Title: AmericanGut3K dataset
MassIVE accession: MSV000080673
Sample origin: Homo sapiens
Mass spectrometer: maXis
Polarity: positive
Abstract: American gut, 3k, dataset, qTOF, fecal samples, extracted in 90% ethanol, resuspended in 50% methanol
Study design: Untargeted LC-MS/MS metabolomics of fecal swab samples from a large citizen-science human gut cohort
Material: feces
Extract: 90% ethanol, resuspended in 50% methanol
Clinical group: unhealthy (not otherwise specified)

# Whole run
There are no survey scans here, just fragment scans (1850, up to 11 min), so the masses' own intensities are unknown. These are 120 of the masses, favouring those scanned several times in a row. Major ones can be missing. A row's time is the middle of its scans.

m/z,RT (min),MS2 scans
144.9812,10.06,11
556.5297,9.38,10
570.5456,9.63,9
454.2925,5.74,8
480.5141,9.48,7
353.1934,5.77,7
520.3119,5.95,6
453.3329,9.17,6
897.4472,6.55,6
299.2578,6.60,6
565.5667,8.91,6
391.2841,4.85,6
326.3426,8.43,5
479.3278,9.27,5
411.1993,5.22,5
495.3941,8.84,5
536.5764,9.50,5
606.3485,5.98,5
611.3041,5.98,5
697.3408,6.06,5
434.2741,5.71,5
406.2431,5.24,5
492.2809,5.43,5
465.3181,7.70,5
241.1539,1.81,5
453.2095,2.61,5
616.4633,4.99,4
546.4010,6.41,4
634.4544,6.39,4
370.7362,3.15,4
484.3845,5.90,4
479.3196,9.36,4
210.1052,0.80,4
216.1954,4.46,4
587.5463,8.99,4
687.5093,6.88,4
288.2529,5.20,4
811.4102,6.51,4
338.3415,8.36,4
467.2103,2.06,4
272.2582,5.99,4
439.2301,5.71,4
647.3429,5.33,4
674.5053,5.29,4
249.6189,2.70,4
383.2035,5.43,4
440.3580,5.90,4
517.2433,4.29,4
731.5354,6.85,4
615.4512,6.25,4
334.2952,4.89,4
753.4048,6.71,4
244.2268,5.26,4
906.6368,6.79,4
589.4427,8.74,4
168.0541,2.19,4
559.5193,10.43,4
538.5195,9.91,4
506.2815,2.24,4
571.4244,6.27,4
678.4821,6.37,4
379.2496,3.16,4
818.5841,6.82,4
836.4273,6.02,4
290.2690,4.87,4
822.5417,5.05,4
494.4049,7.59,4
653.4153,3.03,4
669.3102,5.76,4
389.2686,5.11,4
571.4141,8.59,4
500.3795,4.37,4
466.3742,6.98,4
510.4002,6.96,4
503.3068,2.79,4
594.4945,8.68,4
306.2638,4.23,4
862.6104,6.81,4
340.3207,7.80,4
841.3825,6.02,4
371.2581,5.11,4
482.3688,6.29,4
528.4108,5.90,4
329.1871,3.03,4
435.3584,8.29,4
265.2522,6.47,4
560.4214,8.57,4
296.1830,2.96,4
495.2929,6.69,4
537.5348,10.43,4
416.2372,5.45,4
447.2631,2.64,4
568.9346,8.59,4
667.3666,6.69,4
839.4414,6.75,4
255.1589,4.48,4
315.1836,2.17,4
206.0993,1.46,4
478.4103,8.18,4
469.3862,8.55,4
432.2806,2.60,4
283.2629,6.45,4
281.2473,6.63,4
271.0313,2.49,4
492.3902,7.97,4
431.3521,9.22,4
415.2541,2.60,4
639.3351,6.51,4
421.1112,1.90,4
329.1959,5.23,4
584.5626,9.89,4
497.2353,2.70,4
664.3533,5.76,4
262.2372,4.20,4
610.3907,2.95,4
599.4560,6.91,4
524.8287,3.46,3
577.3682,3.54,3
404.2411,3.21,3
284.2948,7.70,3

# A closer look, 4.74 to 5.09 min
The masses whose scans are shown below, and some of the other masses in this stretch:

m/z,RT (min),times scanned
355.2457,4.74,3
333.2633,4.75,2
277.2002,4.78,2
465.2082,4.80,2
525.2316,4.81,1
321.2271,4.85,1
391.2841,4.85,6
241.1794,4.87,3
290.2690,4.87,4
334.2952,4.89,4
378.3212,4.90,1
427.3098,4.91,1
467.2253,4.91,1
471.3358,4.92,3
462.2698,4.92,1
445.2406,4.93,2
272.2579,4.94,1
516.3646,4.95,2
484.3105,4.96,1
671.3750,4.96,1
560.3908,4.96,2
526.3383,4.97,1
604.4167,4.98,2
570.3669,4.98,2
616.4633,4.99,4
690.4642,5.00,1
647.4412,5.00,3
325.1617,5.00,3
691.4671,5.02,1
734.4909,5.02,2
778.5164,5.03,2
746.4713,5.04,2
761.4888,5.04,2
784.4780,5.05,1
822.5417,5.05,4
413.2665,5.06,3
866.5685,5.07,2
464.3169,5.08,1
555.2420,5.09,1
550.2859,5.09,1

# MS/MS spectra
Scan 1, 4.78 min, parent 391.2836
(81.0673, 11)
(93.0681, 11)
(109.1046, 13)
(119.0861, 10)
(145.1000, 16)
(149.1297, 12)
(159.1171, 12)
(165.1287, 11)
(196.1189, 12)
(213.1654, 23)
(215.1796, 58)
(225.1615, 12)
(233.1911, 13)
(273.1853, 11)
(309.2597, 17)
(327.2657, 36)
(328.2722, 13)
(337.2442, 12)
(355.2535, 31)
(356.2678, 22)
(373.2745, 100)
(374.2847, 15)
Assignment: Ion formula C24H39O4+; adduct and structure open. (p = 0.98). Class: Steroids and steroid derivatives. This scan alone may not settle the call.
Ranked candidates for C24H38O4 [M+H]+: 12-Ketolithocholic acid, CC(CCC(=O)O)C1CCC2C3CCC4CC(O)CCC4(C)C3CC(=O)C12C: 37% | 7beta-Hydroxy-12-oxo-5beta-cholan-24-oic Acid, CC(CCC(=O)O)C1CCC2C3C(O)CC4CCCCC4(C)C3CC(=O)C12C: 6% | 3a,7k-chenodeoxy-cholic-acid, CC(CCC(=O)O)C1CCC2C3C(=O)CC4CC(O)CCC4(C)C3CCC12C: 5% | 3beta-Hydroxy-11-oxo-5beta-cholan-24-oic Acid, CC(CCC(=O)O)C1CCC2C3CCC4CC(O)CCC4(C)C3C(=O)CC12C: 4% | other: 48%
Annotated peaks: 119.0861 = C9H11+ | 145.1000 = C11H13+ | 159.1171 = C12H15+ | 215.1796 = C16H23+ | 273.1853 = C18H25O2+ | 327.2657 = C23H35O+ (loss of CH2O2 + H2O) | 373.2745 = C24H37O3+ (loss of H2O)

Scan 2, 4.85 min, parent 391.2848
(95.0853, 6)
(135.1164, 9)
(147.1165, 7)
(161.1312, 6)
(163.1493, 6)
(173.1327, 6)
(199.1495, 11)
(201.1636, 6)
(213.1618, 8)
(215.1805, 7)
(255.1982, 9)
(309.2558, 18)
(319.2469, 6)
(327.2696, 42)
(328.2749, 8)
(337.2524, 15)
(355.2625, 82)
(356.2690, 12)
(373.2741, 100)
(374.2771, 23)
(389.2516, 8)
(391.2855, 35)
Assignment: Tentatively 12-Ketolithocholic acid, CC(CCC(=O)O)C1CCC2C3CCC4CC(O)CCC4(C)C3CC(=O)C12C (C24H38O4, [M+H]+). (p = 0.57). Class: Steroids and steroid derivatives.
Ranked candidates for C24H38O4 [M+H]+: 12-Ketolithocholic acid, CC(CCC(=O)O)C1CCC2C3CCC4CC(O)CCC4(C)C3CC(=O)C12C: 57% | CC(CCC(=O)O)C1CCC2C3CCC4CCCCC4(C)C3C(=O)C(O)C12C: 7% | 3beta-Hydroxy-11-oxo-5beta-cholan-24-oic Acid, CC(CCC(=O)O)C1CCC2C3CCC4CC(O)CCC4(C)C3C(=O)CC12C: 4% | 3a,7k-chenodeoxy-cholic-acid, CC(CCC(=O)O)C1CCC2C3C(=O)CC4CC(O)CCC4(C)C3CCC12C: 4% | 7beta-Hydroxy-12-oxo-5beta-cholan-24-oic Acid, CC(CCC(=O)O)C1CCC2C3C(O)CC4CCCCC4(C)C3CC(=O)C12C: 4% | other: 24%
Annotated peaks: 95.0853 = C7H11+ | 135.1164 = C10H15+ | 147.1165 = C11H15+ | 161.1312 = C12H17+ | 173.1327 = C13H17+ | 201.1636 = C15H21+ | 309.2558 = C23H33+ | 327.2696 = C23H35O+ (loss of CH2O2 + H2O) | 337.2524 = C24H33O+ (loss of 3 H2O) | 355.2625 = C24H35O2+ (loss of 2 H2O) | 356.2690 = C24H36O2+• | 373.2741 = C24H37O3+ (loss of H2O) | 391.2855 = C24H39O4+ (precursor)

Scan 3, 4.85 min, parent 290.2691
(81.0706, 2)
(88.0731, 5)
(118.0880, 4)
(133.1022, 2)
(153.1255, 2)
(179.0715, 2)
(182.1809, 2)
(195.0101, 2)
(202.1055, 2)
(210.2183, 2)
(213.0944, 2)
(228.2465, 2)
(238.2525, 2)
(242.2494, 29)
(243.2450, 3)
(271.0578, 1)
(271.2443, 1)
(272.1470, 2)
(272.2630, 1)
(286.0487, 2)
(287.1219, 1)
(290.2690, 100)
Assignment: Ion formula C16H36NO3+; adduct and structure open. This scan alone may not settle the call.

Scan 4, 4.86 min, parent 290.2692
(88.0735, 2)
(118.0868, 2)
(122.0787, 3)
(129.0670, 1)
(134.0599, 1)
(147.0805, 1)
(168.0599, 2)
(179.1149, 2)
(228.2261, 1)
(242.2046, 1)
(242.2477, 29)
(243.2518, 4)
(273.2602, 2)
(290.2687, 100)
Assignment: Ion formula C16H36NO3+; adduct and structure open. This scan alone may not settle the call. (p = 0.95).
Annotated peaks: 118.0868 = C5H12NO2+ | 242.2477 = C15H32NO+ (loss of CH4O2) | 290.2687 = C16H36NO3+ (precursor)

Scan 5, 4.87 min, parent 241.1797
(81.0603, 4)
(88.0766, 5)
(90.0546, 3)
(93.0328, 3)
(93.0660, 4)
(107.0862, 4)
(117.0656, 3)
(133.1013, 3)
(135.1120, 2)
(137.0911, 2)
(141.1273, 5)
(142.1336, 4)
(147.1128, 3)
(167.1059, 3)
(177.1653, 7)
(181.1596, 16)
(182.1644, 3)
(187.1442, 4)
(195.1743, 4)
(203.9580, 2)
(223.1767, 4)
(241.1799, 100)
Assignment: Tentative composition C14H25O3+. This scan alone may not settle the call.

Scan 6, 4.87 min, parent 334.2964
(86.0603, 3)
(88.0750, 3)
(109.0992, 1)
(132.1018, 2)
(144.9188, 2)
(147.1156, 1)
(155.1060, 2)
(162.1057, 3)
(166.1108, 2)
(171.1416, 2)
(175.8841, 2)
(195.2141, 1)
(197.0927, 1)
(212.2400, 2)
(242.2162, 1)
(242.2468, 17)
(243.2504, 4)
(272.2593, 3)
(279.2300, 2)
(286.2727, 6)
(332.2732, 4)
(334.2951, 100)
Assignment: Tentative composition C18H40NO4+. This scan alone may not settle the call. (p = 0.81).
Annotated peaks: 86.0603 = C4H8NO+ | 88.0750 = C4H10NO+ | 132.1018 = C6H14NO2+ | 147.1156 = C11H15+ | 155.1060 = C9H15O2+ | 242.2468 = C15H32NO+ (loss of C3H8O3) | 272.2593 = C16H34NO2+ (loss of C2H6O2) | 286.2727 = C17H36NO2+ (loss of CH4O2) | 334.2951 = C18H40NO4+ (precursor)

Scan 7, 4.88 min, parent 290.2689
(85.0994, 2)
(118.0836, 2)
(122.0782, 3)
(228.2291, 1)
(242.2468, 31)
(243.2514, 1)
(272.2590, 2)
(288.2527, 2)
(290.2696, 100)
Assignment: Ion formula C16H36NO3+; adduct and structure open. This scan alone may not settle the call. (p = 0.95).
Annotated peaks: 242.2468 = C15H32NO+ (loss of CH4O2) | 272.2590 = C16H34NO2+ (loss of H2O) | 290.2696 = C16H36NO3+ (precursor)

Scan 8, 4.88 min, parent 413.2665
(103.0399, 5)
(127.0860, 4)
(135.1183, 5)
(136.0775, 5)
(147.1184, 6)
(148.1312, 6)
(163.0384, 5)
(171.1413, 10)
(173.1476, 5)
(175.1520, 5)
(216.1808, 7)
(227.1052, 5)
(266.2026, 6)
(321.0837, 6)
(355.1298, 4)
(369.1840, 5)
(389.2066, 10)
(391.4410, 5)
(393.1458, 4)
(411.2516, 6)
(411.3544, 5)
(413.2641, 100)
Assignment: Tentative composition C24H38NaO4+. This scan alone may not settle the call.

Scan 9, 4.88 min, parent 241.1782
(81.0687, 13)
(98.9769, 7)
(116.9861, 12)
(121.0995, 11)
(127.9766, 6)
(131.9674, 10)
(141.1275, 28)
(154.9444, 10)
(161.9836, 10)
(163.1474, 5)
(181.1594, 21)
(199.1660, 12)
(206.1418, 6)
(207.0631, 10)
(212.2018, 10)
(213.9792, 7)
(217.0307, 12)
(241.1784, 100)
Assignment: Ion formula C14H25O3+; adduct and structure open. This scan alone may not settle the call.

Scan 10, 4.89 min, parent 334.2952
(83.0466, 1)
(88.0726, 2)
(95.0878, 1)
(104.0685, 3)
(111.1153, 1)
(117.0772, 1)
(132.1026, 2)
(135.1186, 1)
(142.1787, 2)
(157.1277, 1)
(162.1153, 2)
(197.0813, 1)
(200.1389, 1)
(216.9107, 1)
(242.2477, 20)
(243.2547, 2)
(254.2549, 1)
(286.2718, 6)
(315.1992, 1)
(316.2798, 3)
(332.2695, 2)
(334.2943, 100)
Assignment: C18H40NO4+; most likely C18H39NO4 as [M+H]+. No structure assigned. (p = 0.72).
Annotated peaks: 132.1026 = C6H14NO2+ | 242.2477 = C15H32NO+ (loss of C3H8O3) | 286.2718 = C17H36NO2+ (loss of CH4O2) | 334.2943 = C18H40NO4+ (precursor)

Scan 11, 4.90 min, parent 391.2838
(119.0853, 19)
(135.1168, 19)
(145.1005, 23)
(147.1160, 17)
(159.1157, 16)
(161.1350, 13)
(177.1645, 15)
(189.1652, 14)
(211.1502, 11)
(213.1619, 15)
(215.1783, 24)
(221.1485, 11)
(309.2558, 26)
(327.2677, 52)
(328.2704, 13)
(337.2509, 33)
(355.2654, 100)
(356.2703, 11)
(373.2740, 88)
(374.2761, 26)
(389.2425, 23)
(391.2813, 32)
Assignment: C24H39O4+; most likely C24H38O4 as [M+H]+. No structure assigned. (p = 0.71). Class: Steroids and steroid derivatives.
Ranked candidates for C24H38O4 [M+H]+: 12-Ketolithocholic acid, CC(CCC(=O)O)C1CCC2C3CCC4CC(O)CCC4(C)C3CC(=O)C12C: 41% | 7beta-Hydroxy-12-oxo-5beta-cholan-24-oic Acid, CC(CCC(=O)O)C1CCC2C3C(O)CC4CCCCC4(C)C3CC(=O)C12C: 6% | 3a,7k-chenodeoxy-cholic-acid, CC(CCC(=O)O)C1CCC2C3C(=O)CC4CC(O)CCC4(C)C3CCC12C: 6% | 3beta-Hydroxy-11-oxo-5beta-cholan-24-oic Acid, CC(CCC(=O)O)C1CCC2C3CCC4CC(O)CCC4(C)C3C(=O)CC12C: 5% | other: 42%
Annotated peaks: 119.0853 = C9H11+ | 135.1168 = C10H15+ | 145.1005 = C11H13+ | 147.1160 = C11H15+ | 159.1157 = C12H15+ | 177.1645 = C13H21+ | 213.1619 = C16H21+ | 215.1783 = C16H23+ | 309.2558 = C23H33+ | 327.2677 = C23H35O+ (loss of CH2O2 + H2O) | 337.2509 = C24H33O+ (loss of 3 H2O) | 373.2740 = C24H37O3+ (loss of H2O) | 391.2813 = C24H39O4+ (precursor)

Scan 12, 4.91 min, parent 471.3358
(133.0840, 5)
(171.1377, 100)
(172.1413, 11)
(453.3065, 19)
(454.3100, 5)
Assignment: Candidate ion formulas, none certain: C24H47N4O3S+, score 0.10.

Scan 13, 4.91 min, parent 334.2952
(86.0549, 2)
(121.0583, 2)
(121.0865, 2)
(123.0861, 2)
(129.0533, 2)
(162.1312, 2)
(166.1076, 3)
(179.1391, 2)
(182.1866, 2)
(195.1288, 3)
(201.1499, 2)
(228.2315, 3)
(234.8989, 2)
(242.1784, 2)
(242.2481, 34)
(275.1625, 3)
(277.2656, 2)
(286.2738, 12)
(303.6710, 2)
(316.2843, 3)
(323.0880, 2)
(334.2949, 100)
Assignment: C18H40NO4+; most likely C18H39NO4 as [M+H]+. No structure assigned. (p = 0.72).
Annotated peaks: 121.0865 = C5H13O3+ | 129.0533 = C6H9O3+ | 166.1076 = C6H16NO4+ | 228.2315 = C14H30NO+ | 242.2481 = C15H32NO+ (loss of C3H8O3) | 286.2738 = C17H36NO2+ (loss of CH4O2) | 316.2843 = C18H38NO3+ (loss of H2O) | 334.2949 = C18H40NO4+ (precursor)

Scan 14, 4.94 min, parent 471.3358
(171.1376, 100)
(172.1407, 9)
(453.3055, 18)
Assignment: Candidate ion formulas, none certain: C24H47N4O3S+, score 0.12.

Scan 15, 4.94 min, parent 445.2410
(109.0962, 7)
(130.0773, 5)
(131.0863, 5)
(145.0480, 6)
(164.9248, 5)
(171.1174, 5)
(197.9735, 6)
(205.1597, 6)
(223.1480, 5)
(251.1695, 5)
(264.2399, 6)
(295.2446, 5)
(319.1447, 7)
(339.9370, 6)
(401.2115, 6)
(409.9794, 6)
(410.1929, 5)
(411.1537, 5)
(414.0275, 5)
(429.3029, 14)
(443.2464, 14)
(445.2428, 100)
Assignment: Tentative composition C20H38NaO9+. This scan alone may not settle the call.

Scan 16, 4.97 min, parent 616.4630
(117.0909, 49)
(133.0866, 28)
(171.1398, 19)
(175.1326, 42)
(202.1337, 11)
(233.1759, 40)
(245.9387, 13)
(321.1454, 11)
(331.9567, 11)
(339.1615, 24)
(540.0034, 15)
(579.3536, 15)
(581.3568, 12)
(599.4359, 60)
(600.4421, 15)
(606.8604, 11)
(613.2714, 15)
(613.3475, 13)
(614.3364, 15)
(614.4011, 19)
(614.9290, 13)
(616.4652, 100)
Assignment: Ion formula C30H66NO11+; adduct and structure open. This scan alone may not settle the call.

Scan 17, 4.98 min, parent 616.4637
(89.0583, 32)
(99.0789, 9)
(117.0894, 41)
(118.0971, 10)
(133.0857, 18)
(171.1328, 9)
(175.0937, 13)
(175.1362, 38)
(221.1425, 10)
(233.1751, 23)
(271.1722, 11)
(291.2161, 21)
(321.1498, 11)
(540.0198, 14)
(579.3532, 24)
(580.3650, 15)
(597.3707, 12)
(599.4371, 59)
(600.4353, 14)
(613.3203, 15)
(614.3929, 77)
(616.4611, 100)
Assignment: Ion formula C30H66NO11+; adduct and structure open. This scan alone may not settle the call.

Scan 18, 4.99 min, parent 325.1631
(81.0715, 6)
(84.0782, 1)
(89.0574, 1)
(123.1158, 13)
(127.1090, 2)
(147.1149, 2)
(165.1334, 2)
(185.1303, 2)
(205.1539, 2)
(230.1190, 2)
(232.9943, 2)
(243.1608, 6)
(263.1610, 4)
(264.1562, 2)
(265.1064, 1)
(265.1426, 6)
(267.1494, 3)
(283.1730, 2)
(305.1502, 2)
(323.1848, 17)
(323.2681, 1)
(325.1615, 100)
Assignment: Tentative composition C15H26NaO6+. This scan alone may not settle the call.

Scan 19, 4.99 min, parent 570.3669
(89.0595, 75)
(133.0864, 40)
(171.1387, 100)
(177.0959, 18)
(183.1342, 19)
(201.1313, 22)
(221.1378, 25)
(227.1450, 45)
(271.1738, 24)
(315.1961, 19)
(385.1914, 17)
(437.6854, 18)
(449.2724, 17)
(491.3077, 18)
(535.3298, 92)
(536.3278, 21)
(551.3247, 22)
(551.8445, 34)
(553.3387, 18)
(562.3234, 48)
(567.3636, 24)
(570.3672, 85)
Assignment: Neutral losses: NH3 to 553.3387, H2O + NH3 to 535.3298. Fragments with one fitting formula: 89.0595 C4H9O2+. Possible markers: 89.0595 (polyethylene glycol unit).

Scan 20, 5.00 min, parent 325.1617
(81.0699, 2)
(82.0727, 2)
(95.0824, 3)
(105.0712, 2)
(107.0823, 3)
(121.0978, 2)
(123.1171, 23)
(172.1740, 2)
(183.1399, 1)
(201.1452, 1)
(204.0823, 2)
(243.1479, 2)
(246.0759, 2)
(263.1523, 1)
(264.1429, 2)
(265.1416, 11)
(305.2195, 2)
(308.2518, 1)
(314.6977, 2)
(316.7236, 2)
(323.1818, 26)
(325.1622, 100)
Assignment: Tentative composition C15H26NaO6+. (p = 0.82).
Annotated peaks: 81.0699 = C6H9+ | 123.1171 = C9H15+ | 265.1416 = C13H22NaO4+ (loss of C2H4O2) | 325.1622 = C15H26NaO6+ (precursor)

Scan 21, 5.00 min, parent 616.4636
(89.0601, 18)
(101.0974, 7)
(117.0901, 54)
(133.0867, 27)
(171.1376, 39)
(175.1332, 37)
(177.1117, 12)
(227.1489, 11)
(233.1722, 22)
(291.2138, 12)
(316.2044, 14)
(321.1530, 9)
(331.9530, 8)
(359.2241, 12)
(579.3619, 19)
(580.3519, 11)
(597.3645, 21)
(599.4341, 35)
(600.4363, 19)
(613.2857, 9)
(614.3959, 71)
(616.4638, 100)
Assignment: Tentative composition C30H66NO11+. This ion alone may not settle the call.

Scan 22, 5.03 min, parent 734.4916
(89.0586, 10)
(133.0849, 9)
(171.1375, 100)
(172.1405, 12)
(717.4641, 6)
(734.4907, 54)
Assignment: Likely CCCCCCCC(=O)OCCOCCOCCOCCOCCOCCOCCOCCOCCOCCOCCOCCOCCO (C34H68O15, [M+NH4]+). (p = 0.74). Class: Fatty Acyls.
Ranked candidates for C34H68O15 [M+NH4]+: CCCCCCCC(=O)OCCOCCOCCOCCOCCOCCOCCOCCOCCOCCOCCOCCOCCO: 74% | CCCCC(CC)C(=O)OCCOCCOCCOCCOCCOCCOCCOCCOCCOCCOCCOCCOCCO: 4% | other: 22%
Annotated peaks: 89.0586 = C4H9O2+ from *CCOCCO | 171.1375 = C10H19O2+ from *CCOC(=O)CCCCCCC | 717.4641 = C34H69O15+ (loss of NH3) | 734.4907 = C34H72NO15+ (precursor)

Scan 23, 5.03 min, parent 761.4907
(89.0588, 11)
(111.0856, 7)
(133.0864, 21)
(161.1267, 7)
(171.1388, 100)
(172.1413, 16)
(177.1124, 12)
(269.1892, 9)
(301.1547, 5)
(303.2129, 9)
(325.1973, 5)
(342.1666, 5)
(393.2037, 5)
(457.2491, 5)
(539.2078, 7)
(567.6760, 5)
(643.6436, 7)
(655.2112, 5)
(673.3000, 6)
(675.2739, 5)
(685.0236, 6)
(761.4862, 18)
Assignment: Tentative composition C36H73O16+.

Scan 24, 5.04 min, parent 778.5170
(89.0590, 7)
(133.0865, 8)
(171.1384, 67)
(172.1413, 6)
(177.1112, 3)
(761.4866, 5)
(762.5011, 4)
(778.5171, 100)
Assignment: Likely CCCCCCCC(=O)OCCOCCOCCOCCOCCOCCOCCOCCOCCOCCOCCOCCOCCOCCO (C36H72O16, [M+NH4]+). (p = 0.70). Class: Fatty Acyls.
Ranked candidates for C36H72O16 [M+NH4]+: CCCCCCCC(=O)OCCOCCOCCOCCOCCOCCOCCOCCOCCOCCOCCOCCOCCOCCO: 70% | CCCCC(CC)C(=O)OCCOCCOCCOCCOCCOCCOCCOCCOCCOCCOCCOCCOCCOCCO: 4% | other: 26%
Annotated peaks: 89.0590 = C4H9O2+ from *CCOCCO | 171.1384 = C10H19O2+ from *CCOC(=O)CCCCCCC | 761.4866 = C36H73O16+ (loss of NH3) | 778.5171 = C36H76NO16+ (precursor)

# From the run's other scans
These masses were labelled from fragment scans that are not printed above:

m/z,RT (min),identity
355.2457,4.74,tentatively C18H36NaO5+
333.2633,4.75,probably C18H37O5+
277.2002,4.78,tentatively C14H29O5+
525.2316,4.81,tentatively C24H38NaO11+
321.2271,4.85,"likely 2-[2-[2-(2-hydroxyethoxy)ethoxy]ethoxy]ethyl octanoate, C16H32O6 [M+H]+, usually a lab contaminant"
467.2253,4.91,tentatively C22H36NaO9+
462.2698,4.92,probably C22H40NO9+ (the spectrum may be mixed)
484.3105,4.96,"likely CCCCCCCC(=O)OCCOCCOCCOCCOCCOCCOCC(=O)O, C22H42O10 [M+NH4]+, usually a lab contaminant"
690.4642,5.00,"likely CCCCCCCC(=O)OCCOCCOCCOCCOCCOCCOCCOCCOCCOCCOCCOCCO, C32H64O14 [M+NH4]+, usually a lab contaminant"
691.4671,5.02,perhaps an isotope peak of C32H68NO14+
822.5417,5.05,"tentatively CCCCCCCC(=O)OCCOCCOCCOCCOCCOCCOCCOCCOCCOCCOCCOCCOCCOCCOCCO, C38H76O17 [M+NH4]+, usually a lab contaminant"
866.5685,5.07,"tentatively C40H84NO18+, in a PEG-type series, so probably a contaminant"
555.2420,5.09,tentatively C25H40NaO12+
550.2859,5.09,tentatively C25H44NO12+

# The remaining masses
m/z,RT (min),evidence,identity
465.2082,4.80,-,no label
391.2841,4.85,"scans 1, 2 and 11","tentatively 12-Ketolithocholic acid, C24H38O4 [M+H]+"
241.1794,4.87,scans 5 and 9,tentatively C14H25O3+
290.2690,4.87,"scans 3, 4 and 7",probably C16H36NO3+
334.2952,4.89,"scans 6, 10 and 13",probably C18H39NO4 [M+H]+
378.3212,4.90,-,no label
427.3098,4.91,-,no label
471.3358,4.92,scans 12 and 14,no label
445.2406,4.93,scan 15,tentatively C20H38NaO9+
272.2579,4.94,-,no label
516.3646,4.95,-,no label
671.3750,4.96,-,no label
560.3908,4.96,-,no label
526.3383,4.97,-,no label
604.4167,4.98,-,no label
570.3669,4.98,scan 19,no label
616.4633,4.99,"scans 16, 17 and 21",probably C30H66NO11+
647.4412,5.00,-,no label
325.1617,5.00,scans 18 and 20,tentatively C15H26NaO6+
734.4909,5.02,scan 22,"likely CCCCCCCC(=O)OCCOCCOCCOCCOCCOCCOCCOCCOCCOCCOCCOCCOCCO, C34H68O15 [M+NH4]+, usually a lab contaminant"
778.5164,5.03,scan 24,"likely CCCCCCCC(=O)OCCOCCOCCOCCOCCOCCOCCOCCOCCOCCOCCOCCOCCOCCO, C36H72O16 [M+NH4]+, usually a lab contaminant"
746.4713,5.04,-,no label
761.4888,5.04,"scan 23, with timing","probably [M+H]+ of the molecule that gives 778.5164 (C36H72O16), usually a lab contaminant"
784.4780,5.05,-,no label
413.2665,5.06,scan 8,tentatively C24H38NaO4+
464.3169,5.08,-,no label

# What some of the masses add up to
- At 5.03 min, 2 masses probably come from one molecule, likely CCCCCCCC(=O)OCCOCCOCCOCCOCCOCCOCCOCCOCCOCCOCCOCCOCCOCCO (C36H72O16), usually a lab contaminant: 778.5164 [M+NH4]+ and 761.4888 [M+H]+.